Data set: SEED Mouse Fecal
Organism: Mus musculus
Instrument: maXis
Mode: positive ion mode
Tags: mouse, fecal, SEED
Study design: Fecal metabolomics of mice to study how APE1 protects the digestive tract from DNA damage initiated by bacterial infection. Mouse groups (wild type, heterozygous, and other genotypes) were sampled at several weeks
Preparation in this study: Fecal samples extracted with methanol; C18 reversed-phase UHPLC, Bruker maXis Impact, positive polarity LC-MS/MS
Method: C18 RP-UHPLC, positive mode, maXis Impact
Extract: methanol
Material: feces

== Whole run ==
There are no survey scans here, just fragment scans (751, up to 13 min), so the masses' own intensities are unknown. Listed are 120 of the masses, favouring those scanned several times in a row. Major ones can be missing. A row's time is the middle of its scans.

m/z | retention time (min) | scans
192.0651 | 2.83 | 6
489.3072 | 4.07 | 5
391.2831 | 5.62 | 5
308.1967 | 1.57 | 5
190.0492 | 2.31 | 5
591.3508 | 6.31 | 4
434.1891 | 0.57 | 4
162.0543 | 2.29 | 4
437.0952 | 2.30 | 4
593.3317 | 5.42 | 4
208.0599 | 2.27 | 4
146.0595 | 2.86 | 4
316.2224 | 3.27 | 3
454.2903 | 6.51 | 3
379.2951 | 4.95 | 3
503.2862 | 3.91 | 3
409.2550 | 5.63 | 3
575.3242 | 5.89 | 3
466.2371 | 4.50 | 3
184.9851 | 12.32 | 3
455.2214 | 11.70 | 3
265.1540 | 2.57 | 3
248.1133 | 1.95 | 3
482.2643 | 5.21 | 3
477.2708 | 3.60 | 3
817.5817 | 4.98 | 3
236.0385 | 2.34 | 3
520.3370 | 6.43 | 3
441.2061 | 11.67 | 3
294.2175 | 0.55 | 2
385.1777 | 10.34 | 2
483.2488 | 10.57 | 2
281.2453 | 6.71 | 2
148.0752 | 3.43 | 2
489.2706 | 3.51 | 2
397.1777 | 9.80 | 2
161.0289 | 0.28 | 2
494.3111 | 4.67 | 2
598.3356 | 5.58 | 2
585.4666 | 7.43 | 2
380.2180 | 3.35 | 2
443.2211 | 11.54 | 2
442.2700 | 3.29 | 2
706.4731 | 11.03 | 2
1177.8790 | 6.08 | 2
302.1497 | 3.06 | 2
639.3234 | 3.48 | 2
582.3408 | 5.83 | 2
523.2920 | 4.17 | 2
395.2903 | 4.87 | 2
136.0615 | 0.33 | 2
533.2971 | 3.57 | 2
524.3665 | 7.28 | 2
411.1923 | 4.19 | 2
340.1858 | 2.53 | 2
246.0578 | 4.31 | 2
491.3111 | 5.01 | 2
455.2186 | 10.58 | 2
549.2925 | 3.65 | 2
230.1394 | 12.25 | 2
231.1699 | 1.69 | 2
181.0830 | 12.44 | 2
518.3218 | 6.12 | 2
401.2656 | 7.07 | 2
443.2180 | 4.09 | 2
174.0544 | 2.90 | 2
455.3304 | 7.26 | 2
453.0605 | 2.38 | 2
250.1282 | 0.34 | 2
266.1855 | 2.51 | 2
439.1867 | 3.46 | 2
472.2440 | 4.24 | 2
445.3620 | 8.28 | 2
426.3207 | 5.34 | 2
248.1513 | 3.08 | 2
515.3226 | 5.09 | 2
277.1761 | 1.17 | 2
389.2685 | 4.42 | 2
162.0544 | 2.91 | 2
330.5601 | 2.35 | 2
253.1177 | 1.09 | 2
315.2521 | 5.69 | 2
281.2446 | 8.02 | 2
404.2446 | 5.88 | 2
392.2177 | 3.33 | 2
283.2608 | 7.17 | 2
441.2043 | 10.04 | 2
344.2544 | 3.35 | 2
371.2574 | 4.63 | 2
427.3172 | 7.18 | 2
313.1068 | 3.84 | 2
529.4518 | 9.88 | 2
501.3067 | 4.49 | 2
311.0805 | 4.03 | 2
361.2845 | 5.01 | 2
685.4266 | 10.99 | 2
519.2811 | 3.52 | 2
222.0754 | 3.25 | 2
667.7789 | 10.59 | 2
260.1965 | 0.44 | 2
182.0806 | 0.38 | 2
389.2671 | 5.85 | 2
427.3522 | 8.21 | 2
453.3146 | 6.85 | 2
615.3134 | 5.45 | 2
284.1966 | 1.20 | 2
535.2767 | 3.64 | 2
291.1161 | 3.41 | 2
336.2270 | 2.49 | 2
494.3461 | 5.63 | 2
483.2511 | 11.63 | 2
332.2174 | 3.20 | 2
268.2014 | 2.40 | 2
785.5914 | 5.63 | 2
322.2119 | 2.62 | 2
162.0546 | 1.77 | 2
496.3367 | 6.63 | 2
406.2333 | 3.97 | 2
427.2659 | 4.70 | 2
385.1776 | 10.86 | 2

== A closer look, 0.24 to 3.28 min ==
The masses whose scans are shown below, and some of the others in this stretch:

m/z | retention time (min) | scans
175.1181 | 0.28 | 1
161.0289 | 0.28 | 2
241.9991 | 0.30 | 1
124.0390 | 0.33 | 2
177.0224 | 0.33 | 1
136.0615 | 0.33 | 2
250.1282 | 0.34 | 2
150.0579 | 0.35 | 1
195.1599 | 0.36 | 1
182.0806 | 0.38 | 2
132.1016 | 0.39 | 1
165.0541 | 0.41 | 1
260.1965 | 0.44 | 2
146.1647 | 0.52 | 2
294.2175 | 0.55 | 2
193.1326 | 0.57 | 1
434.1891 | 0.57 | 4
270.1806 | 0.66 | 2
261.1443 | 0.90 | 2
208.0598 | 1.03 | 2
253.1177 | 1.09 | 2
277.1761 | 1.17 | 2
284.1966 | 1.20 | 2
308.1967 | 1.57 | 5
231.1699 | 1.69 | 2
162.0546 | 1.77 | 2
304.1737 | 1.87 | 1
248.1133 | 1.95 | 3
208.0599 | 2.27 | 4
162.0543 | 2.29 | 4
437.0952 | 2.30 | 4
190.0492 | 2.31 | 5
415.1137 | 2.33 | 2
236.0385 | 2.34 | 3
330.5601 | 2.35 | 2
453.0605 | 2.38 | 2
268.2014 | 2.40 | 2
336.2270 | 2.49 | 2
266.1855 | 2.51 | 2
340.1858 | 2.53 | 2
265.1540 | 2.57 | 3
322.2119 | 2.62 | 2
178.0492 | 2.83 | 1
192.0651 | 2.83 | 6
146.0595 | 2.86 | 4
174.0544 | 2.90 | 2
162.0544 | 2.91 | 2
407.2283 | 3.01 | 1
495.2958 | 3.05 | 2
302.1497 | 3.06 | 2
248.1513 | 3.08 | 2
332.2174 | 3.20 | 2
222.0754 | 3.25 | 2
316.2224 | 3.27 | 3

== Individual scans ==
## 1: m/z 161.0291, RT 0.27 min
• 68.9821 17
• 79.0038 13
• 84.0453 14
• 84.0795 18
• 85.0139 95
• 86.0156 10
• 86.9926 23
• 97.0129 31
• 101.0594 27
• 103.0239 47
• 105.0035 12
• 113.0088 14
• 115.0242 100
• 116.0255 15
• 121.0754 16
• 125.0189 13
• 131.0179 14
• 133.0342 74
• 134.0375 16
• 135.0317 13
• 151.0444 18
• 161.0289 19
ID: Losses from the precursor: CO to 133.0342, CH2O to 131.0179, CH2O2 to 115.0242, CH2O2 + H2O to 97.0129. No confident formula. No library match.

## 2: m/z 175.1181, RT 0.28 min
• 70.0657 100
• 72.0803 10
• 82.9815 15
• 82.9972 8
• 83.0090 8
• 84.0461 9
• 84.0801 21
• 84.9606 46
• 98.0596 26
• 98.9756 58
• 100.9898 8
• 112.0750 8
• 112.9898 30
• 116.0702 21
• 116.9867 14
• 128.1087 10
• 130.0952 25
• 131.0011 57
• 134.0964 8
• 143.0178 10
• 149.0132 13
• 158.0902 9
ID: Tentatively Arginine, NC(N)=NCCCC(N)C(=O)O (C6H14N4O2, [M+H]+). Much of the strong signal is not assigned to this ion.

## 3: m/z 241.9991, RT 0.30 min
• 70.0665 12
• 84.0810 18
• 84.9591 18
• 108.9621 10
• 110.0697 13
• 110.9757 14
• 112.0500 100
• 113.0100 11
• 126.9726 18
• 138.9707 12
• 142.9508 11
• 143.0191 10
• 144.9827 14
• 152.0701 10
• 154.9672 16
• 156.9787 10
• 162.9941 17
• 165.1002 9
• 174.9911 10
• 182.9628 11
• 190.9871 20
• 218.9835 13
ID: Likely inorganic or metal-containing ion. This scan alone may not settle the call.

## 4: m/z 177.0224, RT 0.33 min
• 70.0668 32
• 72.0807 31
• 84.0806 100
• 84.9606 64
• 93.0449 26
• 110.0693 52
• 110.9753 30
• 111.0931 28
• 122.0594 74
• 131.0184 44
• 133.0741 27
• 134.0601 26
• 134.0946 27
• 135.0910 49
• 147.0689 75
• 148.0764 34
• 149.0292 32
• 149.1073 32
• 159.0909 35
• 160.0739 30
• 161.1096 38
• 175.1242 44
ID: No confident formula. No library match.

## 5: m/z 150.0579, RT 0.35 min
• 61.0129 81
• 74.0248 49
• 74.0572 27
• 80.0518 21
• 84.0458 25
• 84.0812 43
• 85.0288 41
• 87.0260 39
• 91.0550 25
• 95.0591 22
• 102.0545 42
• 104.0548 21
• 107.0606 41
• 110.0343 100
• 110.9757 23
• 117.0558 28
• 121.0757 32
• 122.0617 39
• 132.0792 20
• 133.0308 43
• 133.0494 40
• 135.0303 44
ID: Ion formula probably C5H12NO2S+.

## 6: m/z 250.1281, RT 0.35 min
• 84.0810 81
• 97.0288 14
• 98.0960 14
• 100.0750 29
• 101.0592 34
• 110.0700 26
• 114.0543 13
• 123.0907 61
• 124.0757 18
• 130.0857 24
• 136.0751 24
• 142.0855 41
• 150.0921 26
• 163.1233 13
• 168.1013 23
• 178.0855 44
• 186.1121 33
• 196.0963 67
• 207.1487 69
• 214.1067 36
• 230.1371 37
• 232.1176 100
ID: Ion formula probably C10H20NO6+.
Fragment ions: m/z 84.0810 C5H10N+ (C5H10O6 lost); m/z 97.0288 C5H5O2+; m/z 98.0960 C6H12N+ (C4H8O6 lost); m/z 100.0750 C5H10NO+ (C5H10O5 lost); m/z 101.0592 C5H9O2+ (C5H11NO4 lost); m/z 114.0543 C5H8NO2+ (C5H12O4 lost); m/z 124.0757 C7H10NO+; m/z 130.0857 C6H12NO2+ (C4H8O4 lost); m/z 136.0751 C8H10NO+; m/z 142.0855 C7H12NO2+ (C3H8O4 lost); m/z 150.0921 C9H12NO+; m/z 168.1013 C9H14NO2+; m/z 178.0855 C10H12NO2+; m/z 186.1121 C9H16NO3+ (CH2O2 + H2O lost); m/z 196.0963 C10H14NO3+ (3 H2O lost); m/z 214.1067 C10H16NO4+ (2 H2O lost); m/z 232.1176 C10H18NO5+ (H2O lost)

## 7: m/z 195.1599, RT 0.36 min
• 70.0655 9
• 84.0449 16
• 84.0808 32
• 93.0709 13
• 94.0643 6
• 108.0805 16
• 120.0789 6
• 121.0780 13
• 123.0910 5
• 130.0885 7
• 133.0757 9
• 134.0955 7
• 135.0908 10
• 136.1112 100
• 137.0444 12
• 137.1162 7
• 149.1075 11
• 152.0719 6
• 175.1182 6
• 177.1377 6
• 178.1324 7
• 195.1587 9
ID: Ion formula probably C10H19N4+.
Fragment ions: m/z 70.0655 C4H8N+ (C6H11N3 lost); m/z 84.0808 C5H10N+ (C5H9N3 lost); m/z 93.0709 C7H9+ (C3H10N4 lost); m/z 94.0643 C6H8N+ (C4H11N3 lost); m/z 108.0805 C7H10N+ (C3H9N3 lost); m/z 120.0789 C8H10N+ (C2H9N3 lost); m/z 123.0910 C7H11N2+ (C3H8N2 lost); m/z 134.0955 C9H12N+ (CH7N3 lost); m/z 135.0908 C8H11N2+ (C2H8N2 lost); m/z 136.1112 C9H14N+ (CH5N3 lost); m/z 149.1075 C9H13N2+ (CH6N2 lost); m/z 178.1324 C10H16N3+ (NH3 lost); m/z 195.1587 precursor

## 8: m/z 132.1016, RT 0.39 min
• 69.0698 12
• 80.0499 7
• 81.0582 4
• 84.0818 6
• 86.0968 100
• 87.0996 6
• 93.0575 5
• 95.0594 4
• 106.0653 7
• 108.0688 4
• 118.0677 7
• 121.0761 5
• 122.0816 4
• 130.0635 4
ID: C6H14NO2+; most likely C6H13NO2 as [M+H]+. No structure assigned. Likely class: Carboxylic acids and derivatives.
Chance of each structure for C6H13NO2 [M+H]+: Isoleucine, CCC(C)C(N)C(=O)O, p=0.13; Leucine, CC(C)CC(N)C(=O)O, p=0.10; Norleucine, CCCCC(N)C(=O)O, p=0.04; none of these, p=0.73
Fragment ions: m/z 69.0698 C5H9+ (CH5NO2 lost); m/z 80.0499 C5H6N+; m/z 84.0818 C5H10N+ (CH4O2 lost); m/z 86.0968 C5H12N+ (CH2O2 lost)

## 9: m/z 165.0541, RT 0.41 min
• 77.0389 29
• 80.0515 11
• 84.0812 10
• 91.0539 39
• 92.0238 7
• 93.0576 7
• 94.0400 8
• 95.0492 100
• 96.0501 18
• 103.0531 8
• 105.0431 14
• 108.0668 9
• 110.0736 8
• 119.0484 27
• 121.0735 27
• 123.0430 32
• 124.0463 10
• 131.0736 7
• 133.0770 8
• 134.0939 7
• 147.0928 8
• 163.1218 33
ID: Losses from the precursor: C2H2O to 123.0430, CH2O2 to 119.0484, C2H2O3 to 91.0539. Small ions: 77.0389 C6H5+. No confident formula. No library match.

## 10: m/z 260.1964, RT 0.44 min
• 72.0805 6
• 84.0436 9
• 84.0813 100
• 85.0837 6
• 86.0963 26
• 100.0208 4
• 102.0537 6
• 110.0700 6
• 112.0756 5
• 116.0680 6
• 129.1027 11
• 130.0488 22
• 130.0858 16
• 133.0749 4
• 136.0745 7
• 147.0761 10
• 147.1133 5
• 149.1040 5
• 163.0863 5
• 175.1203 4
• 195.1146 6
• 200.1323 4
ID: C12H26N3O3+; most likely C12H25N3O3 as [M+H]+. No structure assigned. Likely class: Carboxylic acids and derivatives.
Chance of each structure for C12H25N3O3 [M+H]+: Lysyl-Isoleucine, CCC(C)C(NC(=O)C(N)CCCCN)C(=O)O, p=0.09; isoleucyl-lysine, CCC(C)C(N)C(=O)NC(CCCCN)C(=O)O, p=0.05; H-Lys-Leu-OH, CC(C)CC(NC(=O)C(N)CCCCN)C(=O)O, p=0.05; 6-amino-2-(2-aminohexanoylamino)hexanoic acid, CCCCC(N)C(=O)NC(CCCCN)C(=O)O, p=0.03; none of these, p=0.78
Fragment ions: m/z 72.0805 C4H10N+ (C8H16N2O3 lost); m/z 84.0436 C4H6NO+ (C8H20N2O2 lost); m/z 84.0813 C5H10N+ (C7H16N2O3 lost); m/z 86.0963 C5H12N+ (C7H14N2O3 lost); m/z 102.0537 C4H8NO2+ (C8H18N2O lost); m/z 110.0700 C5H8N3+; m/z 112.0756 C6H10NO+ (C6H16N2O2 lost); m/z 129.1027 C6H13N2O+ (C6H13NO2 lost); m/z 130.0488 C5H8NO3+ (C7H18N2 lost); m/z 130.0858 C6H12NO2+ (C6H14N2O lost); m/z 136.0745 C8H10NO+; m/z 147.0761 C5H11N2O3+ (C7H15N lost); m/z 147.1133 C6H15N2O2+ (C6H11NO lost)

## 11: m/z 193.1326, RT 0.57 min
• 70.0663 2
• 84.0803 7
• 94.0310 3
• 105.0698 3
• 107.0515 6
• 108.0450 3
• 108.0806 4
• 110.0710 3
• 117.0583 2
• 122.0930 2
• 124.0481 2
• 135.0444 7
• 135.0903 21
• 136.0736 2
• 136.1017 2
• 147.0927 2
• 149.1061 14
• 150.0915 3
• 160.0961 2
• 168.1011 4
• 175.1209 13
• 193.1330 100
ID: Ion formula probably C11H17N2O+.
Fragment ions: m/z 70.0663 C4H8N+ (C7H9NO lost); m/z 84.0803 C5H10N+ (C6H7NO lost); m/z 105.0698 C8H9+ (C3H8N2O lost); m/z 108.0450 C6H6NO+ (C5H11N lost); m/z 108.0806 C7H10N+ (C4H7NO lost); m/z 135.0903 C8H11N2+ (C3H6O lost); m/z 136.0736 C8H10NO+ (C3H7N lost); m/z 147.0927 C9H11N2+ (C2H6O lost); m/z 149.1061 C9H13N2+ (C2H4O lost); m/z 150.0915 C9H12NO+ (C2H5N lost); m/z 175.1209 C11H15N2+ (H2O lost); m/z 193.1330 precursor

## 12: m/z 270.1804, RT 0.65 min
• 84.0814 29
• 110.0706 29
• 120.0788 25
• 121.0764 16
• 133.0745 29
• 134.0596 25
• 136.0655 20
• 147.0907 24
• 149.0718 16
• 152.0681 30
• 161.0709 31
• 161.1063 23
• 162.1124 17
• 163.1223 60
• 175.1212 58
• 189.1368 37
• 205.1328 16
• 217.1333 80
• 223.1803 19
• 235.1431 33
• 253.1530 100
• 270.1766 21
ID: Best formula C13H23N3O3 as [M+H]+; not identified further.
Fragment ions: m/z 84.0814 C5H10N+ (C8H14N2O3 lost); m/z 110.0706 C5H8N3+ (C8H16O3 lost); m/z 120.0788 C8H10N+ (C5H14N2O3 lost); m/z 121.0764 C7H9N2+ (C6H15NO3 lost); m/z 133.0745 C8H9N2+; m/z 134.0596 C8H8NO+; m/z 147.0907 C9H11N2+; m/z 161.1063 C10H13N2+; m/z 162.1124 C7H16NO3+ (C6H8N2 lost); m/z 163.1223 C10H15N2+ (C3H9NO3 lost); m/z 175.1212 C11H15N2+; m/z 189.1368 C12H17N2+; m/z 205.1328 C12H17N2O+; m/z 217.1333 C13H17N2O+ (2 H2O + NH3 lost); m/z 235.1431 C13H19N2O2+ (H2O + NH3 lost); m/z 253.1530 C13H21N2O3+ (NH3 lost)

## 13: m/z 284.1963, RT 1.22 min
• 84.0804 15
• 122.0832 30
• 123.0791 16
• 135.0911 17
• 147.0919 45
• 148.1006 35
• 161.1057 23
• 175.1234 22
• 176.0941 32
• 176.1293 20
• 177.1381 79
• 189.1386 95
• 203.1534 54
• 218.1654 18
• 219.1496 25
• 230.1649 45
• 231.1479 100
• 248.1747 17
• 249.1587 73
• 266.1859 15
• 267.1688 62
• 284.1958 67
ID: C14H26N3O3+; most likely C14H25N3O3 as [M+H]+. No structure assigned. Likely class: Diazines.
Fragment ions: m/z 84.0804 C5H10N+; m/z 123.0791 C8H11O+ (C6H15N3O2 lost); m/z 135.0911 C8H11N2+ (C6H15NO3 lost); m/z 147.0919 C9H11N2+; m/z 175.1234 C11H15N2+; m/z 177.1381 C11H17N2+ (C3H9NO3 lost); m/z 189.1386 C12H17N2+; m/z 203.1534 C13H19N2+; m/z 218.1654 C13H20N3+; m/z 219.1496 C13H19N2O+; m/z 230.1649 C14H20N3+ (3 H2O lost); m/z 231.1479 C14H19N2O+ (2 H2O + NH3 lost); m/z 248.1747 C14H22N3O+ (2 H2O lost); m/z 249.1587 C14H21N2O2+ (H2O + NH3 lost); m/z 266.1859 C14H24N3O2+ (H2O lost); m/z 267.1688 C14H23N2O3+ (NH3 lost); m/z 284.1958 precursor

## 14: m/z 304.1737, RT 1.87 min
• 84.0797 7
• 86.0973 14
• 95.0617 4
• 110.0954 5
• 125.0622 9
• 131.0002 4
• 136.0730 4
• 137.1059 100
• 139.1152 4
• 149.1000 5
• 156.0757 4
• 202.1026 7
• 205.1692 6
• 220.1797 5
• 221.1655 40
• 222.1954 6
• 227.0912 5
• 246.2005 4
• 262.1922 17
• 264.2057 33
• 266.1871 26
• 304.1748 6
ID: Small ions: 86.0973 C5H12N+, 84.0797 C5H10N+. No confident formula. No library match.

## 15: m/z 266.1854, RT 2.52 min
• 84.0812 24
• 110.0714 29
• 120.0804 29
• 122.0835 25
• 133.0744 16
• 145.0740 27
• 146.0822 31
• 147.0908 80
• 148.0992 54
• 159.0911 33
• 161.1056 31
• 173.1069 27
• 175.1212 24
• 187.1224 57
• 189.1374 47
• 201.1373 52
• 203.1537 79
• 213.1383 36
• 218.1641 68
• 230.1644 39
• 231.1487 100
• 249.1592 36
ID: Ion formula probably C14H24N3O2+.
Fragment ions: m/z 84.0812 C5H10N+ (C9H14N2O2 lost); m/z 110.0714 C5H8N3+ (C9H16O2 lost); m/z 120.0804 C8H10N+ (C6H14N2O2 lost); m/z 133.0744 C8H9N2+ (C6H15NO2 lost); m/z 145.0740 C9H9N2+; m/z 147.0908 C9H11N2+ (C5H13NO2 lost); m/z 161.1056 C10H13N2+ (C4H11NO2 lost); m/z 173.1069 C11H13N2+; m/z 175.1212 C11H15N2+ (C3H9NO2 lost); m/z 187.1224 C12H15N2+; m/z 189.1374 C12H17N2+ (C2H7NO2 lost); m/z 201.1373 C13H17N2+; m/z 203.1537 C13H19N2+ (CH5NO2 lost); m/z 213.1383 C14H17N2+ (2 H2O + NH3 lost); m/z 218.1641 C13H20N3+ (CH4O2 lost); m/z 230.1644 C14H20N3+ (2 H2O lost); m/z 231.1487 C14H19N2O+ (H2O + NH3 lost); m/z 249.1592 C14H21N2O2+ (NH3 lost)

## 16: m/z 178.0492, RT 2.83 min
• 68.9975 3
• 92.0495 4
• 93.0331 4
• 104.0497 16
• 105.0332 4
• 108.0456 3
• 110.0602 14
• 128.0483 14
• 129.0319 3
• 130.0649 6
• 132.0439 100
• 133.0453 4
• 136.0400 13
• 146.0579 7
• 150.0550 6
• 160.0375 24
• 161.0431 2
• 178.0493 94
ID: C9H8NO3+; most likely C9H7NO3 as [M+H]+. No structure assigned.
Chance of each structure for C9H7NO3 [M+H]+: 4,8-dihydroxy-1H-quinolin-2-one, O=c1cc(O)c2cccc(O)c2[nH]1, p=0.12; 4,6-dihydroxy-1H-quinolin-2-one, O=c1cc(O)c2cc(O)ccc2[nH]1, p=0.05; none of these, p=0.83
Fragment ions: m/z 92.0495 C6H6N+ (C3H2O3 lost); m/z 104.0497 C7H6N+ (C2H2O3 lost); m/z 105.0332 C7H5O+ (C2H3NO2 lost); m/z 132.0439 C8H6NO+ (CH2O2 lost); m/z 136.0400 C7H6NO2+ (C2H2O lost); m/z 150.0550 C8H8NO2+ (CO lost); m/z 160.0375 C9H6NO2+ (H2O lost); m/z 178.0493 precursor

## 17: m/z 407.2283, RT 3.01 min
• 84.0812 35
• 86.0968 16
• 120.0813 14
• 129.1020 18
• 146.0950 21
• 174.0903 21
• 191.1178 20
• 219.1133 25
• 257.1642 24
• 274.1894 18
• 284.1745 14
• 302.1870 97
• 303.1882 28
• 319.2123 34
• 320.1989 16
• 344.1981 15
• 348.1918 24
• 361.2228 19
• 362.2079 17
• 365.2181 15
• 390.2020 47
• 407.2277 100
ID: Ion formula C20H31N4O5+; adduct and structure open. Likely class: Carboxylic acids and derivatives.
Fragment ions: m/z 84.0812 C5H10N+; m/z 86.0968 C5H12N+; m/z 120.0813 C8H10N+; m/z 129.1020 C6H13N2O+; m/z 146.0950 C10H12N+; m/z 174.0903 C11H12NO+; m/z 191.1178 C11H15N2O+; m/z 219.1133 C12H15N2O2+ (C8H16N2O3 lost); m/z 257.1642 C16H21N2O+ (C4H10N2O4 lost); m/z 274.1894 C16H24N3O+ (C4H7NO4 lost); m/z 284.1745 C17H22N3O+ (C3H9NO4 lost); m/z 302.1870 C17H24N3O2+ (C3H7NO3 lost); m/z 319.2123 C17H27N4O2+ (C3H4O3 lost); m/z 344.1981 C19H26N3O3+ (CH5NO2 lost); m/z 348.1918 C18H26N3O4+ (C2H5NO lost); m/z 361.2228 C19H29N4O3+ (CH2O2 lost); m/z 362.2079 C19H28N3O4+ (CH3NO lost); m/z 365.2181 C18H29N4O4+ (C2H2O lost); m/z 390.2020 C20H28N3O5+ (NH3 lost); m/z 407.2277 precursor

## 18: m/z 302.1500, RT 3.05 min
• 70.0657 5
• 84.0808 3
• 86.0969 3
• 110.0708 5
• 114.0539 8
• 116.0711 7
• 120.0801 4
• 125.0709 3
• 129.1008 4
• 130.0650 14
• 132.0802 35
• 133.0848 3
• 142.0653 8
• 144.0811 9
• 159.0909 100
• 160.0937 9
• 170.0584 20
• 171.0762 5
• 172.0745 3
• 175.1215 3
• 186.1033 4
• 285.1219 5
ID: [M+H]+ of C16H19N3O3; probably trp-pro, NC(Cc1c[nH]c2ccccc12)C(=O)N1CCCC1C(=O)O or a near isomer. Likely class: Carboxylic acids and derivatives.
Fragment ions: m/z 70.0657 C4H8N+; m/z 110.0708 C5H8N3+ (C11H12O3 lost); m/z 114.0539 C5H8NO2+ (C11H12N2O lost); m/z 116.0711 C5H10NO2+ (C11H10N2O lost); m/z 130.0650 C9H8N+ (C7H12N2O3 lost); m/z 132.0802 C9H10N+ (C7H10N2O3 lost); m/z 142.0653 C10H8N+ (C6H12N2O3 lost); m/z 144.0811 C10H10N+ (C6H10N2O3 lost); m/z 159.0909 C10H11N2+ (C6H9NO3 lost); m/z 170.0584 C11H8NO+ (C5H12N2O2 lost); m/z 171.0762 C7H11N2O3+ (C9H9N lost); m/z 285.1219 C16H17N2O3+ (NH3 lost)

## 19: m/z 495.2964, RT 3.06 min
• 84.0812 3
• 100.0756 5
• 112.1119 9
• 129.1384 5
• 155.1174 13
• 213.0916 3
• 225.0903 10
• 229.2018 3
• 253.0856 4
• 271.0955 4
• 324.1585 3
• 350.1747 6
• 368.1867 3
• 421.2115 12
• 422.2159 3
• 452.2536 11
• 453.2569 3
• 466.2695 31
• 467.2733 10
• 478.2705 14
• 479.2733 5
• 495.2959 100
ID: C28H39N4O4+; most likely C28H38N4O4 as [M+H]+. No structure assigned. Likely class: Macrolactams.
Chance of each structure for C28H38N4O4 [M+H]+: O=C1CC2NCCCNCCCCN(CCCN1)C(=O)CCc1ccc(O)c(c1)Oc1ccc2cc1 (in silico), p=0.17; none of these, p=0.83
Fragment ions: m/z 84.0812 C5H10N+; m/z 100.0756 C5H10NO+; m/z 112.1119 C7H14N+; m/z 129.1384 C7H17N2+; m/z 155.1174 C8H15N2O+; m/z 213.0916 C14H13O2+; m/z 225.0903 C15H13O2+; m/z 229.2018 C11H25N4O+; m/z 253.0856 C16H13O3+; m/z 324.1585 C20H22NO3+ (C8H17N3O lost); m/z 350.1747 C22H24NO3+ (C6H15N3O lost); m/z 421.2115 C25H29N2O4+ (C3H10N2 lost); m/z 452.2536 C26H34N3O4+ (C2H5N lost); m/z 466.2695 C27H36N3O4+ (CH3N lost); m/z 478.2705 C28H36N3O4+ (NH3 lost); m/z 495.2959 precursor

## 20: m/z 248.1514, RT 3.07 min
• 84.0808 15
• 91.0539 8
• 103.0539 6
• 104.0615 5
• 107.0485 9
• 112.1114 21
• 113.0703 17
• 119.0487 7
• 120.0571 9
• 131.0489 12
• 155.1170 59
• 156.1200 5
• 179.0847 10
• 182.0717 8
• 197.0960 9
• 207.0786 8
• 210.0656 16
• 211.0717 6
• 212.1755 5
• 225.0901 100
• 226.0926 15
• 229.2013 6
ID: Small ions: 112.1114 C7H14N+, 84.0808 C5H10N+. No confident formula. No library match.

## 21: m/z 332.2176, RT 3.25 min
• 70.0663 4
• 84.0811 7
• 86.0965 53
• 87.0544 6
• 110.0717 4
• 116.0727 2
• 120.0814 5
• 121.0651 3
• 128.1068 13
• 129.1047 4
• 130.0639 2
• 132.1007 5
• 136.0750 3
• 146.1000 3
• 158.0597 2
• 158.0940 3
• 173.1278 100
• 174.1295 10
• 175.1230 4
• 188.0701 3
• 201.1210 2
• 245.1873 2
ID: C15H30N3O5+; most likely C15H29N3O5 as [M+H]+. No structure assigned. Likely class: Carboxylic acids and derivatives.
Chance of each structure for C15H29N3O5 [M+H]+: Ser-Ile-Ile, CCC(C)C(NC(=O)C(NC(=O)C(N)CO)C(C)CC)C(=O)O, p=0.16; Ser-Ile-Leu, CCC(C)C(NC(=O)C(N)CO)C(=O)NC(CC(C)C)C(=O)O, p=0.10; Ser-Leu-Leu, CC(C)CC(NC(=O)C(CC(C)C)NC(=O)C(N)CO)C(=O)O, p=0.04; Ser-Leu-Ile, CCC(C)C(NC(=O)C(CC(C)C)NC(=O)C(N)CO)C(=O)O, p=0.04; none of these, p=0.66
Fragment ions: m/z 84.0811 C5H10N+; m/z 86.0965 C5H12N+; m/z 87.0544 C3H7N2O+; m/z 120.0814 C8H10N+; m/z 128.1068 C7H14NO+; m/z 132.1007 C6H14NO2+; m/z 173.1278 C8H17N2O2+ (C7H13NO3 lost); m/z 175.1230 C11H15N2+

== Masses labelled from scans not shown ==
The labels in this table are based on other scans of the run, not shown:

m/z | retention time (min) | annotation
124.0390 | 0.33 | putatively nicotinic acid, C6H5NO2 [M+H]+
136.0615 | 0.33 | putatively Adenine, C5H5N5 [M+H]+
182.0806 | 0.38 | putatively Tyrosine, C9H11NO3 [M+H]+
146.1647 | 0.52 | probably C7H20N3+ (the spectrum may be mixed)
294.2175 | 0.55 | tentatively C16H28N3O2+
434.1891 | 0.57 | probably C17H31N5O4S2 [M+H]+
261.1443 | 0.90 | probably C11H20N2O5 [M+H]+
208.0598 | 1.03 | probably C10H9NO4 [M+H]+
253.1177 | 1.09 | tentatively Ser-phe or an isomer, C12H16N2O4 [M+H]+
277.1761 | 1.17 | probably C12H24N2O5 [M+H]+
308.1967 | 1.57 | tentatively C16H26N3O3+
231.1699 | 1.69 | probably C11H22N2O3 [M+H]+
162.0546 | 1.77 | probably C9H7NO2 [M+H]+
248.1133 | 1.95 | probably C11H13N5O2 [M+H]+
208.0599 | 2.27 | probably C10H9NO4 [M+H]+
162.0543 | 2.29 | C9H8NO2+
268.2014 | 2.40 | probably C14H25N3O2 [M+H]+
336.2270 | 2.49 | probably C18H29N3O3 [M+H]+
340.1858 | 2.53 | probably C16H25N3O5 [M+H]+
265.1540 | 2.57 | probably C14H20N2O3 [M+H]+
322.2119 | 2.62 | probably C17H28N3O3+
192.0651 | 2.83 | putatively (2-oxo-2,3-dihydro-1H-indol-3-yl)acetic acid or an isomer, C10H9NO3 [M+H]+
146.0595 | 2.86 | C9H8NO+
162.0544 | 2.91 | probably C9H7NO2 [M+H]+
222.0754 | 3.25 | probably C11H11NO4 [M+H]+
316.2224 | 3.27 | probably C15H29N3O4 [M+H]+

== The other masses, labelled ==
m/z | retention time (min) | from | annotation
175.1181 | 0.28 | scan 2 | tentatively Arginine, C6H14N4O2 [M+H]+ (the spectrum may be mixed)
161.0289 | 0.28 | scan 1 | not assigned
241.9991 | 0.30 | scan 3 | probably an inorganic or metal-containing ion
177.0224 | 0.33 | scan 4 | not assigned
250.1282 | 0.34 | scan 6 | tentatively C10H20NO6+
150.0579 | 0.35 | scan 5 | tentatively C5H12NO2S+
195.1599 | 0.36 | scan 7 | tentatively C10H19N4+
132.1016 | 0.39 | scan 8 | probably C6H13NO2 [M+H]+
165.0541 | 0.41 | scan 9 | not assigned
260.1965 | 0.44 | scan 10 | probably C12H25N3O3 [M+H]+
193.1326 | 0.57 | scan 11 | tentatively C11H17N2O+
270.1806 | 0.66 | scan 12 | probably C13H23N3O3 [M+H]+
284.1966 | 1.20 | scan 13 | probably C14H25N3O3 [M+H]+
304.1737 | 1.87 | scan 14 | not assigned
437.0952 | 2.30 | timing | probably [2M+Na]+ of the molecule that gives 208.0599 (C10H9NO4)
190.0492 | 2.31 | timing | probably [M+H-H2O]+ of the molecule that gives 208.0599 (C10H9NO4)
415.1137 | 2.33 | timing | probably [2M+H]+ of the molecule that gives 208.0599 (C10H9NO4)
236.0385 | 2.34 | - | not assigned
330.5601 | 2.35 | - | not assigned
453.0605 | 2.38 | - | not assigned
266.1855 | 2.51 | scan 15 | tentatively C14H24N3O2+
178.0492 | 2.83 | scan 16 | probably C9H7NO3 [M+H]+
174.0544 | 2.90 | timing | probably [M+H-H2O]+ of the molecule that gives 192.0651 (putatively (2-oxo-2,3-dihydro-1H-indol-3-yl)acetic acid or an isomer)
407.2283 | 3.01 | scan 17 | C20H31N4O5+
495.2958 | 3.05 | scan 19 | probably C28H38N4O4 [M+H]+
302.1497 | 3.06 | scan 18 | likely trp-pro or an isomer, C16H19N3O3 [M+H]+
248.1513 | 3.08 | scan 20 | not assigned
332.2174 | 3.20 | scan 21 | probably C15H29N3O5 [M+H]+

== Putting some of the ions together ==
- At 2.27 min, 4 masses probably come from one molecule, C10H9NO4: 208.0599 [M+H]+, 190.0492 [M+H-H2O]+, 415.1137 [2M+H]+ and 437.0952 [2M+Na]+.
- At 2.83 min, 2 masses probably come from one molecule, putatively (2-oxo-2,3-dihydro-1H-indol-3-yl)acetic acid or an isomer (C10H9NO3): 192.0651 [M+H]+ and 174.0544 [M+H-H2O]+.